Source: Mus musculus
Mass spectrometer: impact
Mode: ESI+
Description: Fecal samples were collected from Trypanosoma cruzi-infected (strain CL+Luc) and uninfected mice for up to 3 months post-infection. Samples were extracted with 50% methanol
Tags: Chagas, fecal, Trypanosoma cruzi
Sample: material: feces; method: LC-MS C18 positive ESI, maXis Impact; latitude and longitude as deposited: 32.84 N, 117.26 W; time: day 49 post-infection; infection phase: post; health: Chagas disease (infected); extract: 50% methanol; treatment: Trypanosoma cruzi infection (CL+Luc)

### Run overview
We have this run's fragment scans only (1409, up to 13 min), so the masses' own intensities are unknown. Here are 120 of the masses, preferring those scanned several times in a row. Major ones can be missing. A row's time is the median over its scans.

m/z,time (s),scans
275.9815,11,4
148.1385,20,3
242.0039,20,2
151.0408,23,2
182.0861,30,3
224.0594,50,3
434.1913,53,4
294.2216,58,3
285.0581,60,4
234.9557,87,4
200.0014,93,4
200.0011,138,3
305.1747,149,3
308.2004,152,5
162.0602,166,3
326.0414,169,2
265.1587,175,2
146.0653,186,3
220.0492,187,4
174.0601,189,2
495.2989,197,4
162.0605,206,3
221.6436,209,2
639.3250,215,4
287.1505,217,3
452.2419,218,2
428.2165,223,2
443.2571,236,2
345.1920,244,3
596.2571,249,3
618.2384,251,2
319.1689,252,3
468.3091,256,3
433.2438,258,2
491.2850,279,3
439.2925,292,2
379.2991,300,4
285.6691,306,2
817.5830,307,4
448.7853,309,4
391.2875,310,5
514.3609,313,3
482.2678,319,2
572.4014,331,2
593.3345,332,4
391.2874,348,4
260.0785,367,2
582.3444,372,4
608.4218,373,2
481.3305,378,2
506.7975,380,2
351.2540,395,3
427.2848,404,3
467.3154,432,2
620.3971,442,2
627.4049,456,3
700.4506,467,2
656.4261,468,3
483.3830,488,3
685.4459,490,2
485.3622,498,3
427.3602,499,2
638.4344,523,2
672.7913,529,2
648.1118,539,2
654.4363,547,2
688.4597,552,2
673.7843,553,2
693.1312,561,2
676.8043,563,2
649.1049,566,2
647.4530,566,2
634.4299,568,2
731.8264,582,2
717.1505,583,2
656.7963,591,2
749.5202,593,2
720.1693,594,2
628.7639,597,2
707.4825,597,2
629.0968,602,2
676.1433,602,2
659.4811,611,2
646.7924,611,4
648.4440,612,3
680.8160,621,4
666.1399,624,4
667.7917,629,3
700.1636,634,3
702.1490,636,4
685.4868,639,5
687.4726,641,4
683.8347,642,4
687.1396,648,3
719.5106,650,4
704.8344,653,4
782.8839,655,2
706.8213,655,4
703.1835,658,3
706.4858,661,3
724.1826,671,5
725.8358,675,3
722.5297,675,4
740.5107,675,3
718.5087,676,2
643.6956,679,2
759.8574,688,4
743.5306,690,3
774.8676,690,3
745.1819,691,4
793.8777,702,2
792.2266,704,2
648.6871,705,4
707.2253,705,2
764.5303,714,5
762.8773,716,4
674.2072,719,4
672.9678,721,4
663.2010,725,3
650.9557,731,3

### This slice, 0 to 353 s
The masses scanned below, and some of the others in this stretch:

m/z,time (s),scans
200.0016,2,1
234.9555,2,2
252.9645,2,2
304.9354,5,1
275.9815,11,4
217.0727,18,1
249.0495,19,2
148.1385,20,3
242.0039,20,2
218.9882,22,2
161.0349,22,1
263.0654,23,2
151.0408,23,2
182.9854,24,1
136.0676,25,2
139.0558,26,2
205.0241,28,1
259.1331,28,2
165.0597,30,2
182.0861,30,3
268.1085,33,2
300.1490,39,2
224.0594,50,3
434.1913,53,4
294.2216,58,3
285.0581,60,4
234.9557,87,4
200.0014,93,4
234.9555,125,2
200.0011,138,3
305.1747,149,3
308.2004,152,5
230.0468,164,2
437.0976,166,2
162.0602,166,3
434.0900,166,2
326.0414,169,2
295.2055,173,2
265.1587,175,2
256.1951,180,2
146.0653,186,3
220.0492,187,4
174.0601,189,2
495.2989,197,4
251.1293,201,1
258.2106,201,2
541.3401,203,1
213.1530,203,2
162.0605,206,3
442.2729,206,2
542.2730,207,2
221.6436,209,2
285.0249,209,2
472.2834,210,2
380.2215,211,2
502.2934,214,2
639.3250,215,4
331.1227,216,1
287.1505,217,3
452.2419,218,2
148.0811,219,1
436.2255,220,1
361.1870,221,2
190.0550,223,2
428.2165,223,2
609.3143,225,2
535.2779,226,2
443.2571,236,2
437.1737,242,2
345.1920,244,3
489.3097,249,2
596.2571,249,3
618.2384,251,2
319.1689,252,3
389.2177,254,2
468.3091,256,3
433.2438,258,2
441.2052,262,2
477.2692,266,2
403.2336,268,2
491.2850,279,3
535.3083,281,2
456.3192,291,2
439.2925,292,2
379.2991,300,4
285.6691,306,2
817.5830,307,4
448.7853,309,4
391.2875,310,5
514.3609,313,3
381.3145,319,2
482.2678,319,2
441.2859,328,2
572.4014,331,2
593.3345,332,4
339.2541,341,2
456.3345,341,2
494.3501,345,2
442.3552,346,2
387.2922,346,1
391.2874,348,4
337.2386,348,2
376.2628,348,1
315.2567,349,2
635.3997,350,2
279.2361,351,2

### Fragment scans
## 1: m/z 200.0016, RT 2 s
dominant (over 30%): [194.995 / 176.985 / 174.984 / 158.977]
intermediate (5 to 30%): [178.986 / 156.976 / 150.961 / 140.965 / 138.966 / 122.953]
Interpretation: Likely inorganic or metal-containing ion.

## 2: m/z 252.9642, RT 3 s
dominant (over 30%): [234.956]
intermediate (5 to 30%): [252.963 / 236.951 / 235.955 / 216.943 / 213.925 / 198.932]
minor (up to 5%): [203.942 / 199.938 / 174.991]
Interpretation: Likely inorganic or metal-containing ion.

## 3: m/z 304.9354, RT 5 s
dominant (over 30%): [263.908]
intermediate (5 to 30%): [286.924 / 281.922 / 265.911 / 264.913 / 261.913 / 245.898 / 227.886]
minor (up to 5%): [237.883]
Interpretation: Likely inorganic or metal-containing ion.

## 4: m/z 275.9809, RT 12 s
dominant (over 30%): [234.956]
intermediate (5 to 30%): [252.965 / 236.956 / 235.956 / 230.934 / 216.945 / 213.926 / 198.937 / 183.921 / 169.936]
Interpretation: Likely inorganic or metal-containing ion.

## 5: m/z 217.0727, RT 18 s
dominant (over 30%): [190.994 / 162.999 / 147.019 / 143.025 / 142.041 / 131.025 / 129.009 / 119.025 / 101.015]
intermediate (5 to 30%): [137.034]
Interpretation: Probably not a sample metabolite as such: calcium adduct ion, CaC4H16N3O3Na+.

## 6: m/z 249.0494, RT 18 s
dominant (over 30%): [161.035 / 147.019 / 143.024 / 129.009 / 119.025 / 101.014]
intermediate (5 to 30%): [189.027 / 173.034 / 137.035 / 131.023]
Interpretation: Probably not a sample metabolite as such: calcium adduct ion, CaC11H14N2Cl+.

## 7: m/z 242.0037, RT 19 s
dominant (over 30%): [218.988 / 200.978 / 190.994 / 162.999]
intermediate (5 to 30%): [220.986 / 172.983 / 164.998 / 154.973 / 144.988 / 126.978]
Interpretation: Likely inorganic or metal-containing ion.

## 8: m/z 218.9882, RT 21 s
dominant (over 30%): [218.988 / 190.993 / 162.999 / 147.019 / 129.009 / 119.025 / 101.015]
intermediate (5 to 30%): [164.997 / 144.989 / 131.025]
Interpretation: Mass differences fit CO to 190.993, C2H2O3 to 144.989. Formula: undetermined. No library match.

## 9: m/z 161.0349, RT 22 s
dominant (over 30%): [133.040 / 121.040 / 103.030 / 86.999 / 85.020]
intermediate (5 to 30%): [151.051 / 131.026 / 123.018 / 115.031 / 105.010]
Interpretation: Mass differences fit CO to 133.040. Tentative formulas, best first: C8H5N2O2+, score 0.91. Top candidate: [M+H]+ of C8H4N2O2. Under C8H5N2O2+: assigned product ions: 133.040 C7H5N2O+, 123.018 C5H3N2O2+. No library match.

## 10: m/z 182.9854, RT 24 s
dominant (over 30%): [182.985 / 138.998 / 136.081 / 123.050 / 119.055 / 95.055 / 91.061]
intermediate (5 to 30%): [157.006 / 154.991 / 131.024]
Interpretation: Mass differences fit CO to 154.991. Formula: undetermined. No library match.

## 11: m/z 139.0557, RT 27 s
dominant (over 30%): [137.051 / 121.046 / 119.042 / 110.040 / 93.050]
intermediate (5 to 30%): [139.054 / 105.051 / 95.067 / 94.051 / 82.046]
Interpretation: Mass differences fit H2O to 121.046, CO2 to 95.067, CH2O2 to 93.050. Formula: undetermined. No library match.

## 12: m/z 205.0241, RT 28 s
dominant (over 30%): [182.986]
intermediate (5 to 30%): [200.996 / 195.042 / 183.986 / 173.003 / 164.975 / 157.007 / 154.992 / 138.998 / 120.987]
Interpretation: Probably not a sample metabolite as such: iron adduct ion, FeC6H15NOS+.

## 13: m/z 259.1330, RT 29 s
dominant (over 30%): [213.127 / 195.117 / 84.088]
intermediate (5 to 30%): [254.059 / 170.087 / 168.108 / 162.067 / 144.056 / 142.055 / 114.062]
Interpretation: Mass differences fit CH2O2 to 213.127, CH2O2 + H2O to 195.117. Formula: undetermined. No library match.

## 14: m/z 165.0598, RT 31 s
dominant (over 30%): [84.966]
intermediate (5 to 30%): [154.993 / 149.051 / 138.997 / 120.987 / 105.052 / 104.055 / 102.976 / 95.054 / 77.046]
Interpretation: Likely inorganic or metal-containing ion. A better scan would help confirm this.

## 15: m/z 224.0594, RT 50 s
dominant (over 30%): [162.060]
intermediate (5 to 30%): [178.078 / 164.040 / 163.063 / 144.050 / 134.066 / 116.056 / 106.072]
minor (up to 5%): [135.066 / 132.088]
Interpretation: Best ion formula, uncertain: C7H14NO5S+. Another ion of the same compound would help confirm this.
Annotated peaks:
  164.040: C5H10NO3S+
  162.060: C6H12NO2S+
  144.050: C6H10NOS+
  134.066: C5H12NOS+

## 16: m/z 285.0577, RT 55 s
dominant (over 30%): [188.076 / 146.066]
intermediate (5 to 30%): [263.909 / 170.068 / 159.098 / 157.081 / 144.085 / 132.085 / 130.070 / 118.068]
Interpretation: Composition C11H13N2O5S+; not identified further. Some main peaks are unassigned, so the spectrum may be mixed.

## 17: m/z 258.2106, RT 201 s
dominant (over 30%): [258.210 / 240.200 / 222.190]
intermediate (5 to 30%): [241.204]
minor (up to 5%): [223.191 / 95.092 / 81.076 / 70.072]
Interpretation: Mass differences fit H2O to 240.200, 2 H2O to 222.190. Formula: undetermined. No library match.

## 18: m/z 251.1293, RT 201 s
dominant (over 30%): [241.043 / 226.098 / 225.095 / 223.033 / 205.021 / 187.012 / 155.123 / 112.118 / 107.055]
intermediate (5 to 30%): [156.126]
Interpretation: Best ion formula, uncertain: C14H19O4+. Possibly formed in the source. Some main peaks are unassigned, so the spectrum may be mixed.

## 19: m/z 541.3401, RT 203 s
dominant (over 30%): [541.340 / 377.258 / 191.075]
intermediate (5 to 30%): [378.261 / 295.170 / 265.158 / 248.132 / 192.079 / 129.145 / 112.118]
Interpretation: C30H45N4O5+; most likely C30H44N4O5 as [M+H]+. No structure assigned.

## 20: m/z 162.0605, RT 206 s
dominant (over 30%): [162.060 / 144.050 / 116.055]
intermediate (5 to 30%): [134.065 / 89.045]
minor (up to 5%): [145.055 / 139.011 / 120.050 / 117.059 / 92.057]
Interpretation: Best ion formula, uncertain: C6H12NO2S+. A better scan would help confirm this.

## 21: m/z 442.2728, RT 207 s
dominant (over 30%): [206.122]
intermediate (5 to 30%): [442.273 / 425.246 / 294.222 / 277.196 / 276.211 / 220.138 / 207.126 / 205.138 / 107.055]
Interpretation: Best ion formula, uncertain: C25H36N3O4+. A better scan would help confirm this. Some main peaks are unassigned, so the spectrum may be mixed.

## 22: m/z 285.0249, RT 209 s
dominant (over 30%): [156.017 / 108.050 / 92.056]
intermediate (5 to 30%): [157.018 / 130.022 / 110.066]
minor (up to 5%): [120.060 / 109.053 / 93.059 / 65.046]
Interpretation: Best ion formula, uncertain: C10H10ClN4O2S+. A better scan would help confirm this. Some main peaks are unassigned, so the spectrum may be mixed.

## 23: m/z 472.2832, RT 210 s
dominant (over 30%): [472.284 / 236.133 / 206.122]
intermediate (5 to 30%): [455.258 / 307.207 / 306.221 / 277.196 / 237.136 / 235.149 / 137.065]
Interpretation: Best ion formula, uncertain: C26H38N3O5+.
Annotated peaks:
  472.284: precursor
  455.258: C26H35N2O5+
  307.207: C22H27O+
  277.196: C21H25+
  235.149: C18H19+
Ranked candidates for C26H37N3O5 [M+H]+:
  COc1cc(CCC(=O)NCCCN(CCCCN)C(=O)CCc2ccc(O)cc2)ccc1O (in silico) (0.07)
  COc1cc(CCC(=O)NCCCCNCCCNC(=O)CCc2ccc(O)cc2)ccc1O (in silico) (0.03)
  something else (0.90)

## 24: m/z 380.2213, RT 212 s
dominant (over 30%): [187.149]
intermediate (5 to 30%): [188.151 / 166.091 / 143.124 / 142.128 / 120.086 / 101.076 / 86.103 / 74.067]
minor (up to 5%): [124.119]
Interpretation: C19H30N3O5+; most likely C19H29N3O5 as [M+H]+. No structure assigned.
Annotated peaks:
  187.149: C14H19+
Ranked candidates for C19H29N3O5 [M+H]+:
  Thr-Leu-Phe, CC(C)CC(NC(=O)C(N)C(C)O)C(=O)NC(Cc1ccccc1)C(=O)O (0.12)
  Thr-Ile-Phe, CCC(C)C(NC(=O)C(N)C(C)O)C(=O)NC(Cc1ccccc1)C(=O)O (0.11)
  something else (0.77)

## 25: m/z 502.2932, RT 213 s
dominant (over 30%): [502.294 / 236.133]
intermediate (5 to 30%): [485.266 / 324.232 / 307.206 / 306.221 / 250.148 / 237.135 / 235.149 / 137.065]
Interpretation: Best ion formula, uncertain: C27H40N3O6+.
Annotated peaks:
  502.294: precursor
  485.266: C27H37N2O6+
  235.149: C18H19+
Ranked candidates for C27H39N3O6 [M+H]+:
  COc1cc(CCC(=O)NCCCN(CCCCN)C(=O)CCc2ccc(O)c(OC)c2)ccc1O (in silico) (0.09)
  COc1cc(CCC(=O)NCCCCNCCCNC(=O)CCc2ccc(O)c(OC)c2)ccc1O (in silico) (0.04)
  something else (0.87)

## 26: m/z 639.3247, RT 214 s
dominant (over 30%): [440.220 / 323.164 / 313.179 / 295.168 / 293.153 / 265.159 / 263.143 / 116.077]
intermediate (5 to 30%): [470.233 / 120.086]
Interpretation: Best ion formula, uncertain: C30H47N4O11+.
Annotated peaks:
  313.179: C15H25N2O5+
  265.159: C19H21O+
Ranked candidates for C30H46N4O11 [M+H]+:
  CC(C)CC(NC(=O)C(NCC(=O)C(O)C(O)C(O)CO)C(C)O)C(=O)NC(Cc1ccccc1)C(=O)N1CCCC1C(=O)O (in silico) (0.14)
  something else (0.86)

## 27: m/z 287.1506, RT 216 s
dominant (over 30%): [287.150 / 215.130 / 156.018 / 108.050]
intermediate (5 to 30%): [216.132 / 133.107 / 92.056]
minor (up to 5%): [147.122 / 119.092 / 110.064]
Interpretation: Best ion formula, uncertain: C12H24NaO6+. A better scan would help confirm this.

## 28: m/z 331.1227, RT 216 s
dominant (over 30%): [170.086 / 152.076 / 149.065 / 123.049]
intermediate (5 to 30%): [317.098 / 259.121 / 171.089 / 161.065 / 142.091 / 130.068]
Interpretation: Best ion formula, uncertain: C18H19O6+. A better scan would help confirm this. Some main peaks are unassigned, so the spectrum may be mixed.

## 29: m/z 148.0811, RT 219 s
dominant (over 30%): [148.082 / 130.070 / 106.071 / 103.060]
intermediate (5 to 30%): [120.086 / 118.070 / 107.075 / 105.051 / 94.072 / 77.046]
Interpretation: Mass differences fit H2O to 130.070, CO to 120.086, C2H2O to 106.071, CH3NO to 103.060. Formula: undetermined. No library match.

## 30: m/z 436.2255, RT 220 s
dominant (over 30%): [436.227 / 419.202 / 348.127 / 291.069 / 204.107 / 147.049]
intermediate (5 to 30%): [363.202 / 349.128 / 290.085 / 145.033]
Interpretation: C25H30N3O4+; most likely C25H29N3O4 as [M+H]+. No structure assigned.
Annotated peaks:
  436.227: precursor
  419.202: C25H27N2O4+
  348.127: C21H18NO4+
  291.069: C18H11O4+
  290.085: C18H12NO3+
Ranked candidates for C25H29N3O4 [M+H]+:
  Cadabicine, O=C1C=Cc2ccc(O)c(c2)Oc2ccc(cc2)C=CC(=O)NCCCNCCCCN1 (0.18)
  O=C1C=Cc2ccc(cc2)Oc2cc(ccc2O)C=CC(=O)NCCCNCCCCN1 (in silico) (0.08)
  something else (0.74)

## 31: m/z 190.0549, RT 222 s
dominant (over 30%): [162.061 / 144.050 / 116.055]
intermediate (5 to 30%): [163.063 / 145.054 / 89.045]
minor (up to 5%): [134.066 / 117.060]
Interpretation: Likely metal adduct ion.

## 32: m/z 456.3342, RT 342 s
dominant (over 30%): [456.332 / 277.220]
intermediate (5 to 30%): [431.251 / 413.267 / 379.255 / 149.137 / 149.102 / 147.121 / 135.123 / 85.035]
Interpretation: Composition C25H46NO6+; not identified further. A better scan would help confirm this.

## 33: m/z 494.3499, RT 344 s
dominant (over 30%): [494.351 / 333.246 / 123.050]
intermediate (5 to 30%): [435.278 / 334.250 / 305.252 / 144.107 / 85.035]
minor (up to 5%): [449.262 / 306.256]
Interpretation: Best ion formula, uncertain: C28H48NO6+. A better scan would help confirm this.

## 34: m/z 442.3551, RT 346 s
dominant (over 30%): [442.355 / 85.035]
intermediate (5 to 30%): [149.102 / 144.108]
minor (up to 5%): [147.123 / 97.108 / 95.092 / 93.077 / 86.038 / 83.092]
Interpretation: Best ion formula, uncertain: C25H48NO5+.

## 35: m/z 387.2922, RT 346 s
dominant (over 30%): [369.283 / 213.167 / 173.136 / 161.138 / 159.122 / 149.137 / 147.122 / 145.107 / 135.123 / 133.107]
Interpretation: Best ion formula, uncertain: C25H39O3+. A better scan would help confirm this. Some main peaks are unassigned, so the spectrum may be mixed.

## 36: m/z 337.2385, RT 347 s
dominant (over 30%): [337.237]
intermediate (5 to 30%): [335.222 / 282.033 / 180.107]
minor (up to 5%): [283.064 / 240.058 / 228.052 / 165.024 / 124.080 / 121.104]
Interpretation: Best ion formula, uncertain: C20H33O4+. A better scan would help confirm this.

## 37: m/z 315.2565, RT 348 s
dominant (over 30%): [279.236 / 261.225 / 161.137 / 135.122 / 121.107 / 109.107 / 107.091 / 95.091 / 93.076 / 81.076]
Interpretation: Best ion formula, uncertain: C18H35O4+. Another ion of the same compound would help confirm this. Some main peaks are unassigned, so the spectrum may be mixed.

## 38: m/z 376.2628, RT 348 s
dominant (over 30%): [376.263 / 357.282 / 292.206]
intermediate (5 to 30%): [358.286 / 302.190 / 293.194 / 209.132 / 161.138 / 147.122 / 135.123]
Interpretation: Best ion formula, uncertain: C21H34N3O3+. A better scan would help confirm this. Some main peaks are unassigned, so the spectrum may be mixed.

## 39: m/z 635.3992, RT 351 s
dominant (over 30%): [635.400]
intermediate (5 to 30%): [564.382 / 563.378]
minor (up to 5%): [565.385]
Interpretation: C30H60NaO12+; most likely C30H60O12 as [M+Na]+. No structure assigned. Another ion of the same compound would help confirm this.

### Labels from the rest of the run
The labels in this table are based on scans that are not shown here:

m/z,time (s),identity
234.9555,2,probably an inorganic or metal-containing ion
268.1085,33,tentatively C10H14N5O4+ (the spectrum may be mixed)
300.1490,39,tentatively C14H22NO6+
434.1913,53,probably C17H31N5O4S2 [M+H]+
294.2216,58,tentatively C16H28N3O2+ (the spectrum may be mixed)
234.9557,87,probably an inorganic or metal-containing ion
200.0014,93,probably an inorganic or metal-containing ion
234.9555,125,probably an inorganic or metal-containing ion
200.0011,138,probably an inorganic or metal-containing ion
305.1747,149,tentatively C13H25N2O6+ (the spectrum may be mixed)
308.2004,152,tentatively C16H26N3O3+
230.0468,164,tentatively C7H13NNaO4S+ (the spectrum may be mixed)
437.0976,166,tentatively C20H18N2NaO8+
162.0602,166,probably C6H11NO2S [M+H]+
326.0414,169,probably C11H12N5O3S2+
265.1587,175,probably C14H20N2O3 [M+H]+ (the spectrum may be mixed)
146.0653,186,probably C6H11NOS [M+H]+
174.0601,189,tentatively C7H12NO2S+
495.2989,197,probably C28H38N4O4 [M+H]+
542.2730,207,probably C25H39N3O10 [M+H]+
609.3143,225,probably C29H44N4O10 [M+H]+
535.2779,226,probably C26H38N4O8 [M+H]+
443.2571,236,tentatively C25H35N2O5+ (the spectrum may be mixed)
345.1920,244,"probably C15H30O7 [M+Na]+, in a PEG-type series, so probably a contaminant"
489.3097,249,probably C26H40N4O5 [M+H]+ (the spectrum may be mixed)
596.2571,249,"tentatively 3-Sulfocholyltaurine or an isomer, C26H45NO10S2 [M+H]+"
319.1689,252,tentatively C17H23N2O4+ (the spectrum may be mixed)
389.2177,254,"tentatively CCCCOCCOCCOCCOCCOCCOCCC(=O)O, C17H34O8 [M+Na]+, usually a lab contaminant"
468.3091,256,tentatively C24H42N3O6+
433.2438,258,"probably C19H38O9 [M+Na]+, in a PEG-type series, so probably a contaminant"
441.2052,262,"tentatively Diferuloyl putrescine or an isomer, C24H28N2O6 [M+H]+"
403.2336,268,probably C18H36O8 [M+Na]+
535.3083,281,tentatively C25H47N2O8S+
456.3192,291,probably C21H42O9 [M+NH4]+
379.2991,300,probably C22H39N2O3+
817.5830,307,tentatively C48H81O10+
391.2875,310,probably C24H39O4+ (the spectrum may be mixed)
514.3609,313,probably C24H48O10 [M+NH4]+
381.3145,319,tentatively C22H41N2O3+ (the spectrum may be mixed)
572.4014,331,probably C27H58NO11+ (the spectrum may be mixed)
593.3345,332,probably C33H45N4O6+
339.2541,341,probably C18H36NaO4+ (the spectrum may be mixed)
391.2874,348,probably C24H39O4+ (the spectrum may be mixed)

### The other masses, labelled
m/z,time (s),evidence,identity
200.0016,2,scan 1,probably an inorganic or metal-containing ion
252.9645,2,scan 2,probably an inorganic or metal-containing ion
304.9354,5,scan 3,probably an inorganic or metal-containing ion
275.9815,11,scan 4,probably an inorganic or metal-containing ion
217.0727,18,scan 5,probably a calcium adduct ion
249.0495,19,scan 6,probably a calcium adduct ion
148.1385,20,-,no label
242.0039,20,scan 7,probably an inorganic or metal-containing ion
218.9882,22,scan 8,no label
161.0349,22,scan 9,no label
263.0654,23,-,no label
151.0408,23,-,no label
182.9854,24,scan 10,no label
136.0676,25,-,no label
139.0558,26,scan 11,no label
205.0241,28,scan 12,probably an iron adduct ion
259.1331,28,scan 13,no label
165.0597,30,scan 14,probably an inorganic or metal-containing ion
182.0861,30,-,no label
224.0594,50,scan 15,tentatively C7H14NO5S+
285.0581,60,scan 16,probably C11H13N2O5S+ (the spectrum may be mixed)
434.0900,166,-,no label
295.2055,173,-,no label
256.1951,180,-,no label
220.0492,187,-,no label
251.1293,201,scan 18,tentatively C14H19O4+ (the spectrum may be mixed)
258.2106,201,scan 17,no label
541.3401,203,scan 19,probably C30H44N4O5 [M+H]+
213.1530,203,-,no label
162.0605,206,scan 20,tentatively C6H12NO2S+
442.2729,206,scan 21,tentatively C25H36N3O4+ (the spectrum may be mixed)
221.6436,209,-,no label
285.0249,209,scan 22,tentatively C10H10ClN4O2S+ (the spectrum may be mixed)
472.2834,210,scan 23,tentatively C26H38N3O5+
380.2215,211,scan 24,probably C19H29N3O5 [M+H]+
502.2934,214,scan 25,tentatively C27H40N3O6+
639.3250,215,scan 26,tentatively C30H47N4O11+
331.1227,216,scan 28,tentatively C18H19O6+ (the spectrum may be mixed)
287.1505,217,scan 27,tentatively C12H24NaO6+
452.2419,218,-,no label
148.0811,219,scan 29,no label
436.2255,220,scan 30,probably C25H29N3O4 [M+H]+
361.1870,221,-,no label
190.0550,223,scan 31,probably a metal adduct ion
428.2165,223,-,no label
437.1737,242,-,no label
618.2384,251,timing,probably [M+Na]+ of the molecule that gives 596.2571 (tentatively 3-Sulfocholyltaurine or an isomer)
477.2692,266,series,"probably an ethoxylated polymer, in a series 44.026 Da apart in neutral mass"
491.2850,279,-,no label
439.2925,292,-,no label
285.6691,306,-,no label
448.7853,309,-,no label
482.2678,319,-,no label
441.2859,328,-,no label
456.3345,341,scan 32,probably C25H46NO6+
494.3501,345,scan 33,tentatively C28H48NO6+
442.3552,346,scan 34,tentatively C25H48NO5+
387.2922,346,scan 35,tentatively C25H39O3+ (the spectrum may be mixed)
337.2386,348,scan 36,tentatively C20H33O4+
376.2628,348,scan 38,tentatively C21H34N3O3+ (the spectrum may be mixed)
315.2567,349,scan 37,tentatively C18H35O4+ (the spectrum may be mixed)
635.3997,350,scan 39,probably C30H60O12 [M+Na]+
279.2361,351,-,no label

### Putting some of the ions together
- At 249 s, 2 masses probably come from one molecule, tentatively 3-Sulfocholyltaurine or an isomer (C26H45NO10S2): 596.2571 [M+H]+ and 618.2384 [M+Na]+.